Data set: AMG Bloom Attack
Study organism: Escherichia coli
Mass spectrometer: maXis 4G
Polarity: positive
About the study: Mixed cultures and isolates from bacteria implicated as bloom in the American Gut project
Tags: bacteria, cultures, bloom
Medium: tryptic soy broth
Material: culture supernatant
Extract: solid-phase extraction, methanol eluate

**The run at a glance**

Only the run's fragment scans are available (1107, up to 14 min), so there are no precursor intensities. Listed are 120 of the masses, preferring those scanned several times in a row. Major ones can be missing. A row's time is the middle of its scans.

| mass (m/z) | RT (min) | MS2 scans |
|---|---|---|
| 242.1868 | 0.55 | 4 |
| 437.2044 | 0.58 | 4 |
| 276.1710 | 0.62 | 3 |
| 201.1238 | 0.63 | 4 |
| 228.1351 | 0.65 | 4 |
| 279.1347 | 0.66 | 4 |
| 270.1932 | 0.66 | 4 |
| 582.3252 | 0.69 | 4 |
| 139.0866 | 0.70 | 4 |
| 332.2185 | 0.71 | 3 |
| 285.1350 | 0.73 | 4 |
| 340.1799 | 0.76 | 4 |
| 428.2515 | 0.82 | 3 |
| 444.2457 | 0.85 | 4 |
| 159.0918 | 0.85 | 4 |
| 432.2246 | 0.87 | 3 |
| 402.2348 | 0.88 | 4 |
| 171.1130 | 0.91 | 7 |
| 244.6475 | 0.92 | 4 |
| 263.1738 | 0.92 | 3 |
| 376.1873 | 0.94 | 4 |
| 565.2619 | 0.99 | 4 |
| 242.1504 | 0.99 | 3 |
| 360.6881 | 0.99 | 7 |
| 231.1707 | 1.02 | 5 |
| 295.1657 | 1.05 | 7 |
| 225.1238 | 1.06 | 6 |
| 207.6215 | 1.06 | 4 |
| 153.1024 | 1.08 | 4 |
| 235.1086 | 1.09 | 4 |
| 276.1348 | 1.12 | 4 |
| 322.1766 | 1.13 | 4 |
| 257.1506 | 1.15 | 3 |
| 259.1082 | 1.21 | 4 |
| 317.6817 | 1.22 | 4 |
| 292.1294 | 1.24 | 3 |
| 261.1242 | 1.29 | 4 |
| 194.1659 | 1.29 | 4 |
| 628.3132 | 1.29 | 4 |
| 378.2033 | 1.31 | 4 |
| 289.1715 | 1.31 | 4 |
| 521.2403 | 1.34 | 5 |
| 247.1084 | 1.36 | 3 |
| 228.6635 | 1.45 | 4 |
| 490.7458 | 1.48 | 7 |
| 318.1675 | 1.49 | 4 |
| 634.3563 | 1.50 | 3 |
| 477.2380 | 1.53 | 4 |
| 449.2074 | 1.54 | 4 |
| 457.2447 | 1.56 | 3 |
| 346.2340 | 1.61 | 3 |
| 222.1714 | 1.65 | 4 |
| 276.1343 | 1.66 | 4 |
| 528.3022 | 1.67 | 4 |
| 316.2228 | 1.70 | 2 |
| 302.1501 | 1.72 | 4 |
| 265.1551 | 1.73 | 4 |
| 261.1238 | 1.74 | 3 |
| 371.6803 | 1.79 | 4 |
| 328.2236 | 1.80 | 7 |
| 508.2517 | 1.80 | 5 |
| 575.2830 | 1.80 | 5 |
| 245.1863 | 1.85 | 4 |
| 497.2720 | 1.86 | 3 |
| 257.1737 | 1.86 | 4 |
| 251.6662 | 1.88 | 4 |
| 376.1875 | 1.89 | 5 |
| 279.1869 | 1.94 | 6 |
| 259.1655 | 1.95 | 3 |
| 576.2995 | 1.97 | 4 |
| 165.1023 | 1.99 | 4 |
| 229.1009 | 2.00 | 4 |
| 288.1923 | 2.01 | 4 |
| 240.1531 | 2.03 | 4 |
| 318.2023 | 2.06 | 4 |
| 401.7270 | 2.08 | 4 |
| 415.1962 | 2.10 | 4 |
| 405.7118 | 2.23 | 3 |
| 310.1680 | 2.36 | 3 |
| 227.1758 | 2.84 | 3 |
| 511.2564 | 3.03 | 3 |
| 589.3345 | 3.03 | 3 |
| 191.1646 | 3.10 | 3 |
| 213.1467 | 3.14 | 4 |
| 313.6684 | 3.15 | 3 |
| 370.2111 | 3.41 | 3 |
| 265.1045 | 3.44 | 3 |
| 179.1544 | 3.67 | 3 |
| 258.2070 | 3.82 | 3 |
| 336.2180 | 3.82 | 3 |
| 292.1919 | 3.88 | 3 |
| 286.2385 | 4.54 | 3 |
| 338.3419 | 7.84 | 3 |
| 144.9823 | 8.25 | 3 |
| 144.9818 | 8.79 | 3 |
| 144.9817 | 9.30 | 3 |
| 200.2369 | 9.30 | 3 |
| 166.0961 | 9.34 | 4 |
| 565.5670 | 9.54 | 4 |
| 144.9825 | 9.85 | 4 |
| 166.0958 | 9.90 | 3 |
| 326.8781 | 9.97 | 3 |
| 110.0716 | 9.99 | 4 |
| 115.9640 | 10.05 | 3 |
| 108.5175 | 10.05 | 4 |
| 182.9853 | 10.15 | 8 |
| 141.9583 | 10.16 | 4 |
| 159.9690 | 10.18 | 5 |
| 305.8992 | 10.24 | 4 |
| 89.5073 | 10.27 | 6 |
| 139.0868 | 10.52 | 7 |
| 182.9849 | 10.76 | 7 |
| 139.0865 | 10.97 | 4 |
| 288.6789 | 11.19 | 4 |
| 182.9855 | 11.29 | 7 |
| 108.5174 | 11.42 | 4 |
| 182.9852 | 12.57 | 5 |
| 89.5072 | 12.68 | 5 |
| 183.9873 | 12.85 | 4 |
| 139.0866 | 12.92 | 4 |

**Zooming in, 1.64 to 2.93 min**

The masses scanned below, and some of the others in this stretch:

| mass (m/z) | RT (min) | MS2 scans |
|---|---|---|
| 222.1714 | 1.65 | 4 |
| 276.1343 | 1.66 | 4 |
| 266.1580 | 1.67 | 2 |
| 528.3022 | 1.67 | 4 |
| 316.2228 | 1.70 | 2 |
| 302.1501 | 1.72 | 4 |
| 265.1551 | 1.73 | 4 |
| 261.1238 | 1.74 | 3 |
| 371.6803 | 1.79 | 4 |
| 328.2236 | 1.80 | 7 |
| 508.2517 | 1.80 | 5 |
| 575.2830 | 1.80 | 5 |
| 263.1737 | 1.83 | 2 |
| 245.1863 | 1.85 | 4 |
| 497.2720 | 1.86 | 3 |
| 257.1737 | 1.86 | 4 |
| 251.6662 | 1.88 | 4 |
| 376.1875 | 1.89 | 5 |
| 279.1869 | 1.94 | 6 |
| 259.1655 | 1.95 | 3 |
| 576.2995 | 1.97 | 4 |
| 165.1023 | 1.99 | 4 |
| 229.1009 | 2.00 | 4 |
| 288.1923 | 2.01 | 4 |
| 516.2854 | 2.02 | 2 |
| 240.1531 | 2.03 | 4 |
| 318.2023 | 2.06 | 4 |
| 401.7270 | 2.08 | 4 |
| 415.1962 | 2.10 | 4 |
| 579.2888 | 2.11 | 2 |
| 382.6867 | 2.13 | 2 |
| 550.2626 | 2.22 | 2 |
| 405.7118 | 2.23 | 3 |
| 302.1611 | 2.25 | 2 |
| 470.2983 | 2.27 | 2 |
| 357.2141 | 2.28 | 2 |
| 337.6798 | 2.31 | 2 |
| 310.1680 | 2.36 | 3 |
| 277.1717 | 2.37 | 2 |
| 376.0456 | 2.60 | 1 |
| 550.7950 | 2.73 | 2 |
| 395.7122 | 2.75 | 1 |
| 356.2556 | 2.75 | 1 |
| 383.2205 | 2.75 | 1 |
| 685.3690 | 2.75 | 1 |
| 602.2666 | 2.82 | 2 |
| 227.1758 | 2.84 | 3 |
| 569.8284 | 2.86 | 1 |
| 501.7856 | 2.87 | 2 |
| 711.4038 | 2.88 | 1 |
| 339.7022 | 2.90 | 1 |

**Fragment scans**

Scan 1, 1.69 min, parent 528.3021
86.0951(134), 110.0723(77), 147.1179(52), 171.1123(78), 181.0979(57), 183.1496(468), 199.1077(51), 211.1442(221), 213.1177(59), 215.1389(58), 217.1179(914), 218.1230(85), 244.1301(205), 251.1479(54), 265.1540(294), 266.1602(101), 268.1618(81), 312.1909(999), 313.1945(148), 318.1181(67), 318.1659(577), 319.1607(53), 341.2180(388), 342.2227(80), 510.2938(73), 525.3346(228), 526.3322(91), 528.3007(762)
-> Likely formula C24H41N5O8 ([M+H]+, ion C24H42N5O8+).
Peaks: 528.3007 precursor | 510.2938 C24H40N5O7+ (loss of H2O) | 319.1607 C12H23N4O6+ | 318.1659 C13H24N3O6+ | 318.1181 C13H20NO8+ | 312.1909 C15H26N3O4+ | 268.1618 C8H22N5O5+ | 265.1540 C14H21N2O3+ | 244.1301 C10H18N3O4+ | 217.1179 C9H17N2O4+ | 215.1389 C10H19N2O3+ | 213.1177 C5H17N4O5+ | 211.1442 C11H19N2O2+ | 199.1077 C9H15N2O3+ | 183.1496 C10H19N2O+ | 181.0979 C9H13N2O2+ | 171.1123 C8H15N2O2+ | 147.1179 C11H15+ | 110.0723 C5H8N3+ | 86.0951 C5H12N+
Ranked candidates for C24H41N5O8 [M+H]+: CCC(C)C(NC(=O)C1CCCN1)C(=O)NC(C(=O)N1CCCC1C(=O)NC(C(=O)O)C(C)O)C(C)O (in silico): 8% | CC(C)CC(NC(=O)C1CCCN1)C(=O)NC(C(=O)N1CCCC1C(=O)NC(C(=O)O)C(C)O)C(C)O (in silico): 5% | something else: 87%

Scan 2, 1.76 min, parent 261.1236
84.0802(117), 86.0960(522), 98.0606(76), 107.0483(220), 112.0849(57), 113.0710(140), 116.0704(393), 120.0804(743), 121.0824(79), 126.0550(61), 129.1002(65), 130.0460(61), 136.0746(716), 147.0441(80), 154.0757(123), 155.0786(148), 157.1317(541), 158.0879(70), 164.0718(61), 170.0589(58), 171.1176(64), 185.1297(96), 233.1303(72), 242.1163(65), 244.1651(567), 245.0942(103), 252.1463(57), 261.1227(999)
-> [M+H]+ of C14H16N2O3: cyclo(tyrosyl-prolyl), O=C1NC(Cc2ccc(O)cc2)C(=O)N2CCCC12, or an isomer much like it.
Peaks: 261.1227 precursor | 245.0942 C13H13N2O3+ (loss of CH4) | 233.1303 C13H17N2O2+ (loss of CO) | 171.1176 C13H15+ (loss of CH2N2O3) | 170.0589 C11H8NO+ (loss of C3H9NO2) | 164.0718 C9H10NO2+ (loss of C5H7NO) | 147.0441 C9H7O2+ | 136.0746 C8H10NO+ | 126.0550 C6H8NO2+ | 120.0804 C8H10N+ | 116.0704 C5H10NO2+ | 113.0710 C5H9N2O+ | 107.0483 C7H7O+ | 98.0606 C5H8NO+ | 86.0960 C5H12N+ | 84.0802 C5H10N+
Ranked candidates for C14H16N2O3 [M+H]+: cyclo(tyrosyl-prolyl), O=C1NC(Cc2ccc(O)cc2)C(=O)N2CCCC12: 47% | O=C1NC2CCCN(C2=O)C1Cc1ccc(O)cc1: 5% | something else: 48%

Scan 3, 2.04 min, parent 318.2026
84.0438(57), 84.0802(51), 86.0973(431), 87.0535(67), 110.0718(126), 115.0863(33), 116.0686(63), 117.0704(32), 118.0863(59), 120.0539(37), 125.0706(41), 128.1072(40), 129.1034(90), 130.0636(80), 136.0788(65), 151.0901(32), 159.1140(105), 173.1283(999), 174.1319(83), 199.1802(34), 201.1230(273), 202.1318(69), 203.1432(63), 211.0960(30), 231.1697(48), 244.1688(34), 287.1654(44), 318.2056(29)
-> Likely formula C14H27N3O5 ([M+H]+, ion C14H28N3O5+).
Peaks: 318.2056 precursor | 231.1697 C11H23N2O3+ (loss of C3H5NO2) | 201.1230 C9H17N2O3+ | 173.1283 C8H17N2O2+ | 159.1140 C7H15N2O2+ | 130.0636 C9H8N+ | 129.1034 C6H13N2O+ | 125.0706 C6H9N2O+ | 118.0863 C5H12NO2+ | 110.0718 C5H8N3+ | 86.0973 C5H12N+ | 84.0802 C5H10N+ | 84.0438 C4H6NO+
Ranked candidates for C14H27N3O5 [M+H]+: Ser-Leu-Val, CC(C)CC(NC(=O)C(N)CO)C(=O)NC(C(=O)O)C(C)C: 19% | Ser-Ile-Val, CCC(C)C(NC(=O)C(N)CO)C(=O)NC(C(=O)O)C(C)C: 11% | something else: 70%

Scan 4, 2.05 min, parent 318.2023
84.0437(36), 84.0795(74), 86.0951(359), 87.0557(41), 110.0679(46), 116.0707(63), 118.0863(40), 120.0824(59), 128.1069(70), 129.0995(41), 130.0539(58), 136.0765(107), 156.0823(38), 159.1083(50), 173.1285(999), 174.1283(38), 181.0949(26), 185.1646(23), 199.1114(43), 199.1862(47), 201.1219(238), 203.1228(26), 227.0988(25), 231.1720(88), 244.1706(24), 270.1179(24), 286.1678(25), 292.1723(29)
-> Likely formula C14H27N3O5 ([M+H]+, ion C14H28N3O5+). Class: Carboxylic acids and derivatives.
Peaks: 231.1720 C11H23N2O3+ (loss of C3H5NO2) | 201.1219 C9H17N2O3+ | 173.1285 C8H17N2O2+ | 136.0765 C8H10NO+ | 128.1069 C7H14NO+ | 120.0824 C8H10N+ | 118.0863 C5H12NO2+ | 116.0707 C5H10NO2+ | 87.0557 C3H7N2O+ | 86.0951 C5H12N+ | 84.0795 C5H10N+
Ranked candidates for C14H27N3O5 [M+H]+: Ser-Leu-Val, CC(C)CC(NC(=O)C(N)CO)C(=O)NC(C(=O)O)C(C)C: 19% | Ser-Ile-Val, CCC(C)C(NC(=O)C(N)CO)C(=O)NC(C(=O)O)C(C)C: 11% | something else: 70%

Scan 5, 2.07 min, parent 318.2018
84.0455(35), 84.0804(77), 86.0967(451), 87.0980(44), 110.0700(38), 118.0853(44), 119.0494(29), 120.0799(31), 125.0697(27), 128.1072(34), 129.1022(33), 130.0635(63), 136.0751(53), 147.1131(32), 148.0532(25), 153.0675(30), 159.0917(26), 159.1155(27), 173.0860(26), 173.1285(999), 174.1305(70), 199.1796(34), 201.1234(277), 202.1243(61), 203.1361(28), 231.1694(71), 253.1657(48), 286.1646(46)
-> Likely formula C14H27N3O5 ([M+H]+, ion C14H28N3O5+).
Peaks: 231.1694 C11H23N2O3+ (loss of C3H5NO2) | 201.1234 C9H17N2O3+ | 173.1285 C8H17N2O2+ | 136.0751 C8H10NO+ | 130.0635 C9H8N+ | 118.0853 C5H12NO2+ | 86.0967 C5H12N+ | 84.0804 C5H10N+
Ranked candidates for C14H27N3O5 [M+H]+: Ser-Leu-Val, CC(C)CC(NC(=O)C(N)CO)C(=O)NC(C(=O)O)C(C)C: 19% | Ser-Ile-Val, CCC(C)C(NC(=O)C(N)CO)C(=O)NC(C(=O)O)C(C)C: 11% | something else: 70%

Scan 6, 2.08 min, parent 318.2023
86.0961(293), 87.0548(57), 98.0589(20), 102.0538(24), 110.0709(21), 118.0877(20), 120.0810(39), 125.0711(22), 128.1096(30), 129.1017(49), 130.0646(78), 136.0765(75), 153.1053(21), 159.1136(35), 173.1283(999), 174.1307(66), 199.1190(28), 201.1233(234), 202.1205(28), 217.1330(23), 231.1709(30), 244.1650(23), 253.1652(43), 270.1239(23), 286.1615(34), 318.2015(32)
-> Likely formula C14H27N3O5 ([M+H]+, ion C14H28N3O5+). Class: Carboxylic acids and derivatives.
Peaks: 318.2015 precursor | 201.1233 C9H17N2O3+ | 173.1283 C8H17N2O2+ | 136.0765 C8H10NO+ | 130.0646 C9H8N+ | 129.1017 C6H13N2O+ | 87.0548 C3H7N2O+ | 86.0961 C5H12N+
Ranked candidates for C14H27N3O5 [M+H]+: Ser-Leu-Val, CC(C)CC(NC(=O)C(N)CO)C(=O)NC(C(=O)O)C(C)C: 19% | Ser-Ile-Val, CCC(C)C(NC(=O)C(N)CO)C(=O)NC(C(=O)O)C(C)C: 11% | something else: 70%

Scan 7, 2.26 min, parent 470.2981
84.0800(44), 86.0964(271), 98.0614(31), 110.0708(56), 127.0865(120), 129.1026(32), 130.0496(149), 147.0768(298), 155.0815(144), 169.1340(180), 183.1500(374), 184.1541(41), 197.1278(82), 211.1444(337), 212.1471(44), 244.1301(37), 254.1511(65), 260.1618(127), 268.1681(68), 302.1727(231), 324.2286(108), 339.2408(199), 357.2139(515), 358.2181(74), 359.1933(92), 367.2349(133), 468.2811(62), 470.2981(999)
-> Likely formula C22H39N5O6 ([M+H]+, ion C22H40N5O6+).
Peaks: 470.2981 precursor | 367.2349 C18H31N4O4+ | 339.2408 C17H31N4O3+ | 324.2286 C17H30N3O3+ | 302.1727 C13H24N3O5+ | 268.1681 C13H22N3O3+ | 244.1301 C10H18N3O4+ | 211.1444 C11H19N2O2+ | 197.1278 C10H17N2O2+ | 183.1500 C10H19N2O+ | 169.1340 C9H17N2O+ | 155.0815 C7H11N2O2+ | 147.0768 C5H11N2O3+ | 130.0496 C5H8NO3+ | 129.1026 C6H13N2O+ | 127.0865 C6H11N2O+ | 110.0708 C5H8N3+ | 98.0614 C5H8NO+ | 86.0964 C5H12N+ | 84.0800 C5H10N+

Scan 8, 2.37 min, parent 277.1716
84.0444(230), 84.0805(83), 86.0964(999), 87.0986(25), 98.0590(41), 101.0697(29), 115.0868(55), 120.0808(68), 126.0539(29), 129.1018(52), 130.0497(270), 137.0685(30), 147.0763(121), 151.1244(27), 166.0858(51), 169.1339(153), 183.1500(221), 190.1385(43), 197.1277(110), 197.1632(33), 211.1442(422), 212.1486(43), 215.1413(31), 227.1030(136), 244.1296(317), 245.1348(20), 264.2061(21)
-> By mass alone: 115.0868 C5H11N2O+, 86.0964 C5H12N+, 84.0805 C5H10N+. No confident formula. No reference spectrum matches.

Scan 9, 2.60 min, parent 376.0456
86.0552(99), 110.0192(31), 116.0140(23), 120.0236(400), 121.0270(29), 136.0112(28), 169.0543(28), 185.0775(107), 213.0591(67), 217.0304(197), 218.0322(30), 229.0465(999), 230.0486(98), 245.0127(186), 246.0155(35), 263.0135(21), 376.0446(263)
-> Tentative formulas, best first: C12H14N3O9S+ 0.27; C15H15NNaO7S+ 0.17. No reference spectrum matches.

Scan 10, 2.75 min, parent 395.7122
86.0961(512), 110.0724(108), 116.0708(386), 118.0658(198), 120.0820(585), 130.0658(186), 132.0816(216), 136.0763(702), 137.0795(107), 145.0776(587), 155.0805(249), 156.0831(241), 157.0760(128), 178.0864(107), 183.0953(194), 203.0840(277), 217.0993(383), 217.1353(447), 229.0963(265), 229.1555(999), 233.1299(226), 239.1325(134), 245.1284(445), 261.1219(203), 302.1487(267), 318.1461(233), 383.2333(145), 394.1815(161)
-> By mass alone: 130.0658 C9H8N+, 118.0658 C8H8N+, 116.0708 C5H10NO2+, 86.0961 C5H12N+. No confident formula. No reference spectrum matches.

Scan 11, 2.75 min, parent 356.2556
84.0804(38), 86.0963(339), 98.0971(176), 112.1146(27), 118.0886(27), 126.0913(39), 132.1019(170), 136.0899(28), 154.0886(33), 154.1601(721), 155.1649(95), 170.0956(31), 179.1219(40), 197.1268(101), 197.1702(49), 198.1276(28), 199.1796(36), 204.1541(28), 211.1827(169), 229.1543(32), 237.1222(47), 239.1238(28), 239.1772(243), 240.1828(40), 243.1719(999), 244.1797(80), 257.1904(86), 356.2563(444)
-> Likely formula C18H33N3O4 ([M+H]+, ion C18H34N3O4+).
Peaks: 356.2563 precursor | 244.1797 C15H22N3+ | 239.1772 C13H23N2O2+ | 197.1268 C10H17N2O2+ | 154.1601 C10H20N+ | 132.1019 C6H14NO2+ | 98.0971 C6H12N+ | 86.0963 C5H12N+

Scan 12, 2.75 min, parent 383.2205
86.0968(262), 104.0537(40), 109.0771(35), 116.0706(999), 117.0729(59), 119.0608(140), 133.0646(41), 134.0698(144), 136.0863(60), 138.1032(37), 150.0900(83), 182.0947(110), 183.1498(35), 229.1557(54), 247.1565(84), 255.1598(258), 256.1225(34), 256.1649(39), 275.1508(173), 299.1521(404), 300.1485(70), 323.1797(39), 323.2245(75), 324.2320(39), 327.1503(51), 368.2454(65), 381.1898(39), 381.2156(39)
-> By mass alone: 116.0706 C5H10NO2+, 86.0968 C5H12N+. No confident formula. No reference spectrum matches.

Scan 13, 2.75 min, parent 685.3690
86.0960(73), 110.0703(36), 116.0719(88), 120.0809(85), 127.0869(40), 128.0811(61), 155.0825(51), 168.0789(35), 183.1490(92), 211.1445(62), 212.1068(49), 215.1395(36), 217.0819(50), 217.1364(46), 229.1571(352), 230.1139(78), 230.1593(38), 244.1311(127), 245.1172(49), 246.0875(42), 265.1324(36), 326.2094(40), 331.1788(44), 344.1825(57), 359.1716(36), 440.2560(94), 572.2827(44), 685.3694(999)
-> By mass alone: 120.0809 C8H10N+, 116.0719 C5H10NO2+, 86.0960 C5H12N+. No confident formula. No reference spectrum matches.

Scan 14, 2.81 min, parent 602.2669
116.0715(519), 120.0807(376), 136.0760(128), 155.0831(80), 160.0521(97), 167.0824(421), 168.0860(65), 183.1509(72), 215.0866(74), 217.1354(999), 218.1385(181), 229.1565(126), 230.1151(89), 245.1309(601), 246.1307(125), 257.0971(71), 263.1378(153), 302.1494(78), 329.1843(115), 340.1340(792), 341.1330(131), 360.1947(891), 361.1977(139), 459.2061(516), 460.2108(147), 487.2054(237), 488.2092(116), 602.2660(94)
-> Likely formula C29H39N5O7S ([M+H]+, ion C29H40N5O7S+). Class: Polypeptides.
Peaks: 602.2660 precursor | 263.1378 C14H19N2O3+ | 246.1307 C15H20NS+ | 183.1509 C10H19N2O+ | 167.0824 C8H11N2O2+ | 155.0831 C7H11N2O2+ | 136.0760 C8H10NO+ | 120.0807 C8H10N+ | 116.0715 C5H10NO2+
Ranked candidates for C29H39N5O7S [M+H]+: CSCCC(NC(=O)C1CCC(=O)N1)C(=O)N1CCCC1C(=O)NC(Cc1ccccc1)C(=O)N1CCCC1C(=O)O (in silico): 21% | something else: 79%

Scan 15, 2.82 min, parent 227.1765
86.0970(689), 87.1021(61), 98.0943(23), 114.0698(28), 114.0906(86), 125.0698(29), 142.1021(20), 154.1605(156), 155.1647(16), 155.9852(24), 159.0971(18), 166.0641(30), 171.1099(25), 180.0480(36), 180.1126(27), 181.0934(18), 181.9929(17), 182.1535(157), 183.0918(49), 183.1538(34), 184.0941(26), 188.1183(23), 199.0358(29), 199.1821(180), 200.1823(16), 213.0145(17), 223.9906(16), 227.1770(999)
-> Likely formula C12H22N2O2 ([M+H]+, ion C12H23N2O2+). Class: Carboxylic acids and derivatives.
Peaks: 227.1770 precursor | 199.1821 C11H23N2O+ (loss of CO) | 182.1535 C11H20NO+ (loss of CH3NO) | 154.1605 C10H20N+ (loss of C2H3NO2) | 125.0698 C6H9N2O+ | 114.0906 C6H12NO+ | 86.0970 C5H12N+
Ranked candidates for C12H22N2O2 [M+H]+: Cyclo(L-leucyl-leucyl), CC(C)CC1NC(=O)C(CC(C)C)NC1=O: 51% | Cyclo-(Leu-Ile), CCC(C)C1N=C(O)C(CC(C)C)N=C1O: 4% | something else: 45%

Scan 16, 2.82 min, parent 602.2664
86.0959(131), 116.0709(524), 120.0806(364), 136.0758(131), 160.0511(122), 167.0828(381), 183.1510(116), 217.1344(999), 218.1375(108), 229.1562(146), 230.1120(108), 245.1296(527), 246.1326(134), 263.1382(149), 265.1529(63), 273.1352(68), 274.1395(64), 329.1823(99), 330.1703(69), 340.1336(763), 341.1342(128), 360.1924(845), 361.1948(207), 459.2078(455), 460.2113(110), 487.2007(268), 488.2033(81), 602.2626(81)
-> Likely formula C29H39N5O7S ([M+H]+, ion C29H40N5O7S+). Class: Polypeptides.
Peaks: 602.2626 precursor | 263.1382 C14H19N2O3+ | 230.1120 C9H16N3O4+ | 217.1344 C13H17N2O+ | 183.1510 C10H19N2O+ | 167.0828 C8H11N2O2+ | 160.0511 C8H6N3O+ | 136.0758 C8H10NO+ | 120.0806 C8H10N+ | 116.0709 C5H10NO2+ | 86.0959 C5H12N+
Ranked candidates for C29H39N5O7S [M+H]+: CSCCC(NC(=O)C1CCC(=O)N1)C(=O)N1CCCC1C(=O)NC(Cc1ccccc1)C(=O)N1CCCC1C(=O)O (in silico): 21% | something else: 79%

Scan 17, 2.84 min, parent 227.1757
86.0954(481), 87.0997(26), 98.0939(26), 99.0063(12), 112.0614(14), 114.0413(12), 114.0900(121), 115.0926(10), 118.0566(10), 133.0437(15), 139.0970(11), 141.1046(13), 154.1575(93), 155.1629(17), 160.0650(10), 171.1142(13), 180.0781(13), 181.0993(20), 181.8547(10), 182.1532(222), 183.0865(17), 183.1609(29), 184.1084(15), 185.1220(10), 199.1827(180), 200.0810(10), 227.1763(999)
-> Likely formula C12H22N2O2 ([M+H]+, ion C12H23N2O2+).
Peaks: 227.1763 precursor | 182.1532 C11H20NO+ (loss of CH3NO) | 154.1575 C10H20N+ (loss of C2H3NO2) | 114.0900 C6H12NO+ | 86.0954 C5H12N+
Ranked candidates for C12H22N2O2 [M+H]+: Cyclo(L-leucyl-leucyl), CC(C)CC1NC(=O)C(CC(C)C)NC1=O: 51% | Cyclo-(Leu-Ile), CCC(C)C1N=C(O)C(CC(C)C)N=C1O: 4% | something else: 45%

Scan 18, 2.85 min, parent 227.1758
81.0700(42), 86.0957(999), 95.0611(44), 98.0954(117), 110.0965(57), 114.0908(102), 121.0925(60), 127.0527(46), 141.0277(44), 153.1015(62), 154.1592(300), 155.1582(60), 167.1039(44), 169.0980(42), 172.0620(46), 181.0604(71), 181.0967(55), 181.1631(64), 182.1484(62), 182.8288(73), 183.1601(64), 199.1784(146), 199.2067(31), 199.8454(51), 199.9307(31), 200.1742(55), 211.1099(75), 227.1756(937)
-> Likely formula C12H22N2O2 ([M+H]+, ion C12H23N2O2+).
Peaks: 227.1756 precursor | 199.1784 C11H23N2O+ (loss of CO) | 169.0980 C8H13N2O2+ (loss of C4H10) | 154.1592 C10H20N+ (loss of C2H3NO2) | 153.1015 C8H13N2O+ (loss of C4H10O) | 114.0908 C6H12NO+ | 110.0965 C7H12N+ | 98.0954 C6H12N+ | 95.0611 C5H7N2+ | 86.0957 C5H12N+ | 81.0700 C6H9+
Ranked candidates for C12H22N2O2 [M+H]+: Cyclo(L-leucyl-leucyl), CC(C)CC1NC(=O)C(CC(C)C)NC1=O: 51% | Cyclo-(Leu-Ile), CCC(C)C1N=C(O)C(CC(C)C)N=C1O: 4% | something else: 45%

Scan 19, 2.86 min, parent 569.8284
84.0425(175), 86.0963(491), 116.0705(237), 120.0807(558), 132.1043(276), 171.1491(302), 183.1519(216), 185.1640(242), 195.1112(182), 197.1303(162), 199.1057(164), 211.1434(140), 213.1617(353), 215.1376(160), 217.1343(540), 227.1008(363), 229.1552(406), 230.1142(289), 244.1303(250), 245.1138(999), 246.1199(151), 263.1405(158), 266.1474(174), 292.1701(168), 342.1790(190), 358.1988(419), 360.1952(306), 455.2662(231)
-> By mass alone: 116.0705 C5H10NO2+, 86.0963 C5H12N+. No confident formula. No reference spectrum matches.

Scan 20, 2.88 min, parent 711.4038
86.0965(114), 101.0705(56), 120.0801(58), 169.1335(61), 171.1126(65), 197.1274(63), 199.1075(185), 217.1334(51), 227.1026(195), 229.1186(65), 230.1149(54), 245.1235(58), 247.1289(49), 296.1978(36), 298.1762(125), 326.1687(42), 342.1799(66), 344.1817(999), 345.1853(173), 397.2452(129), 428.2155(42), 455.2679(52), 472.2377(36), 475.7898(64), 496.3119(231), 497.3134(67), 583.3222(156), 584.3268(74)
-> By mass alone: 101.0705 C4H9N2O+, 86.0965 C5H12N+. No confident formula. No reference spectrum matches.

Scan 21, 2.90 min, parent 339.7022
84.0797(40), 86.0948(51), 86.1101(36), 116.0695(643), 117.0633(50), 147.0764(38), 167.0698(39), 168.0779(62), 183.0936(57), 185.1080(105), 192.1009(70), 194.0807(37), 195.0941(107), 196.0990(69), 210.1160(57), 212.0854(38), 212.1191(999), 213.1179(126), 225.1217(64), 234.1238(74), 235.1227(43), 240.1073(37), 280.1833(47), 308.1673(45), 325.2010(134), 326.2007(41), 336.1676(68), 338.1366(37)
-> By mass alone: 116.0695 C5H10NO2+, 86.0948 C5H12N+. No confident formula. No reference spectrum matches.

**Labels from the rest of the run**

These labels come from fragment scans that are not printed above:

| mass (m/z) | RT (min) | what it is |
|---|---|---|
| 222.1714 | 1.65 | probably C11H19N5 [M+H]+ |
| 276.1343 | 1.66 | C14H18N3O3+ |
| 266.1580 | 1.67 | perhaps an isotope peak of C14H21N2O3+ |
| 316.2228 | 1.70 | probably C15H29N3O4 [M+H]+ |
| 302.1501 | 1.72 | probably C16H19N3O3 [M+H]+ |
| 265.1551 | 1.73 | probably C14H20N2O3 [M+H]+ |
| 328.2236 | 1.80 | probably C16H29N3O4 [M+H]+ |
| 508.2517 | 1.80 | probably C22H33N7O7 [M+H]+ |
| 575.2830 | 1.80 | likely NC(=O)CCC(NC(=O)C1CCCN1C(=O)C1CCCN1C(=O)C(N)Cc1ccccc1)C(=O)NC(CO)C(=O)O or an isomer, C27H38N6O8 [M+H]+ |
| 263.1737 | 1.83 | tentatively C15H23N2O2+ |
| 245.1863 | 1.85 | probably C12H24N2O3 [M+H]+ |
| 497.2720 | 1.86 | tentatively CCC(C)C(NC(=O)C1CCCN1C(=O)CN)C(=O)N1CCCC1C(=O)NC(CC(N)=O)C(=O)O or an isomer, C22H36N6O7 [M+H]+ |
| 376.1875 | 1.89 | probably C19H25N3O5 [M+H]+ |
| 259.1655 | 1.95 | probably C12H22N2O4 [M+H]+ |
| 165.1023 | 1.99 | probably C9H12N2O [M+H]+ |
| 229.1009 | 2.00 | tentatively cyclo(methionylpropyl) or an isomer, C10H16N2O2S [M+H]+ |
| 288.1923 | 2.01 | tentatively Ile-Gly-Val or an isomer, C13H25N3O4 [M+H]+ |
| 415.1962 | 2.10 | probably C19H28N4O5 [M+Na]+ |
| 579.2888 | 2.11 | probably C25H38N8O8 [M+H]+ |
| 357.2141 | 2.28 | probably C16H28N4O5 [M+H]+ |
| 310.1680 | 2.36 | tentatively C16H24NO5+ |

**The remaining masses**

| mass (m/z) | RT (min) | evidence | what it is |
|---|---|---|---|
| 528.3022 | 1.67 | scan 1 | probably C24H41N5O8 [M+H]+ |
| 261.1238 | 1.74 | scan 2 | cyclo(tyrosyl-prolyl) or an isomer, C14H16N2O3 [M+H]+ |
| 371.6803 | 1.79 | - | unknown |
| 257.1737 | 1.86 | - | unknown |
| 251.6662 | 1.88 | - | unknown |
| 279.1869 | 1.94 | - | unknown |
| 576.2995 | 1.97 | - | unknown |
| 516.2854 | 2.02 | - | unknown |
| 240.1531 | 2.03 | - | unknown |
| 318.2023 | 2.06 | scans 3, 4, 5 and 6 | probably C14H27N3O5 [M+H]+ |
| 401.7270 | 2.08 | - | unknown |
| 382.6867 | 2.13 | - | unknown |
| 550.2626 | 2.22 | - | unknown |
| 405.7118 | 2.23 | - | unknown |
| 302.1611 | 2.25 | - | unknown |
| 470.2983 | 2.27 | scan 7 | probably C22H39N5O6 [M+H]+ |
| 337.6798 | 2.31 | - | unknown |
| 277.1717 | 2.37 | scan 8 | unknown |
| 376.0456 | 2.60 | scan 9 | unknown |
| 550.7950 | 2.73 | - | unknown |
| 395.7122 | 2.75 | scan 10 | unknown |
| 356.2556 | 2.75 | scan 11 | probably C18H33N3O4 [M+H]+ |
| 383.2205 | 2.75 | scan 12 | unknown |
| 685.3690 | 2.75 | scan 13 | unknown |
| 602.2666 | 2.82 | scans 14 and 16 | probably C29H39N5O7S [M+H]+ |
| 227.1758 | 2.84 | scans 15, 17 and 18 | probably C12H22N2O2 [M+H]+ |
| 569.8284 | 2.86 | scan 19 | unknown |
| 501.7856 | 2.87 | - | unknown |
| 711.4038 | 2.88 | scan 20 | unknown |
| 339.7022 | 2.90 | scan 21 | unknown |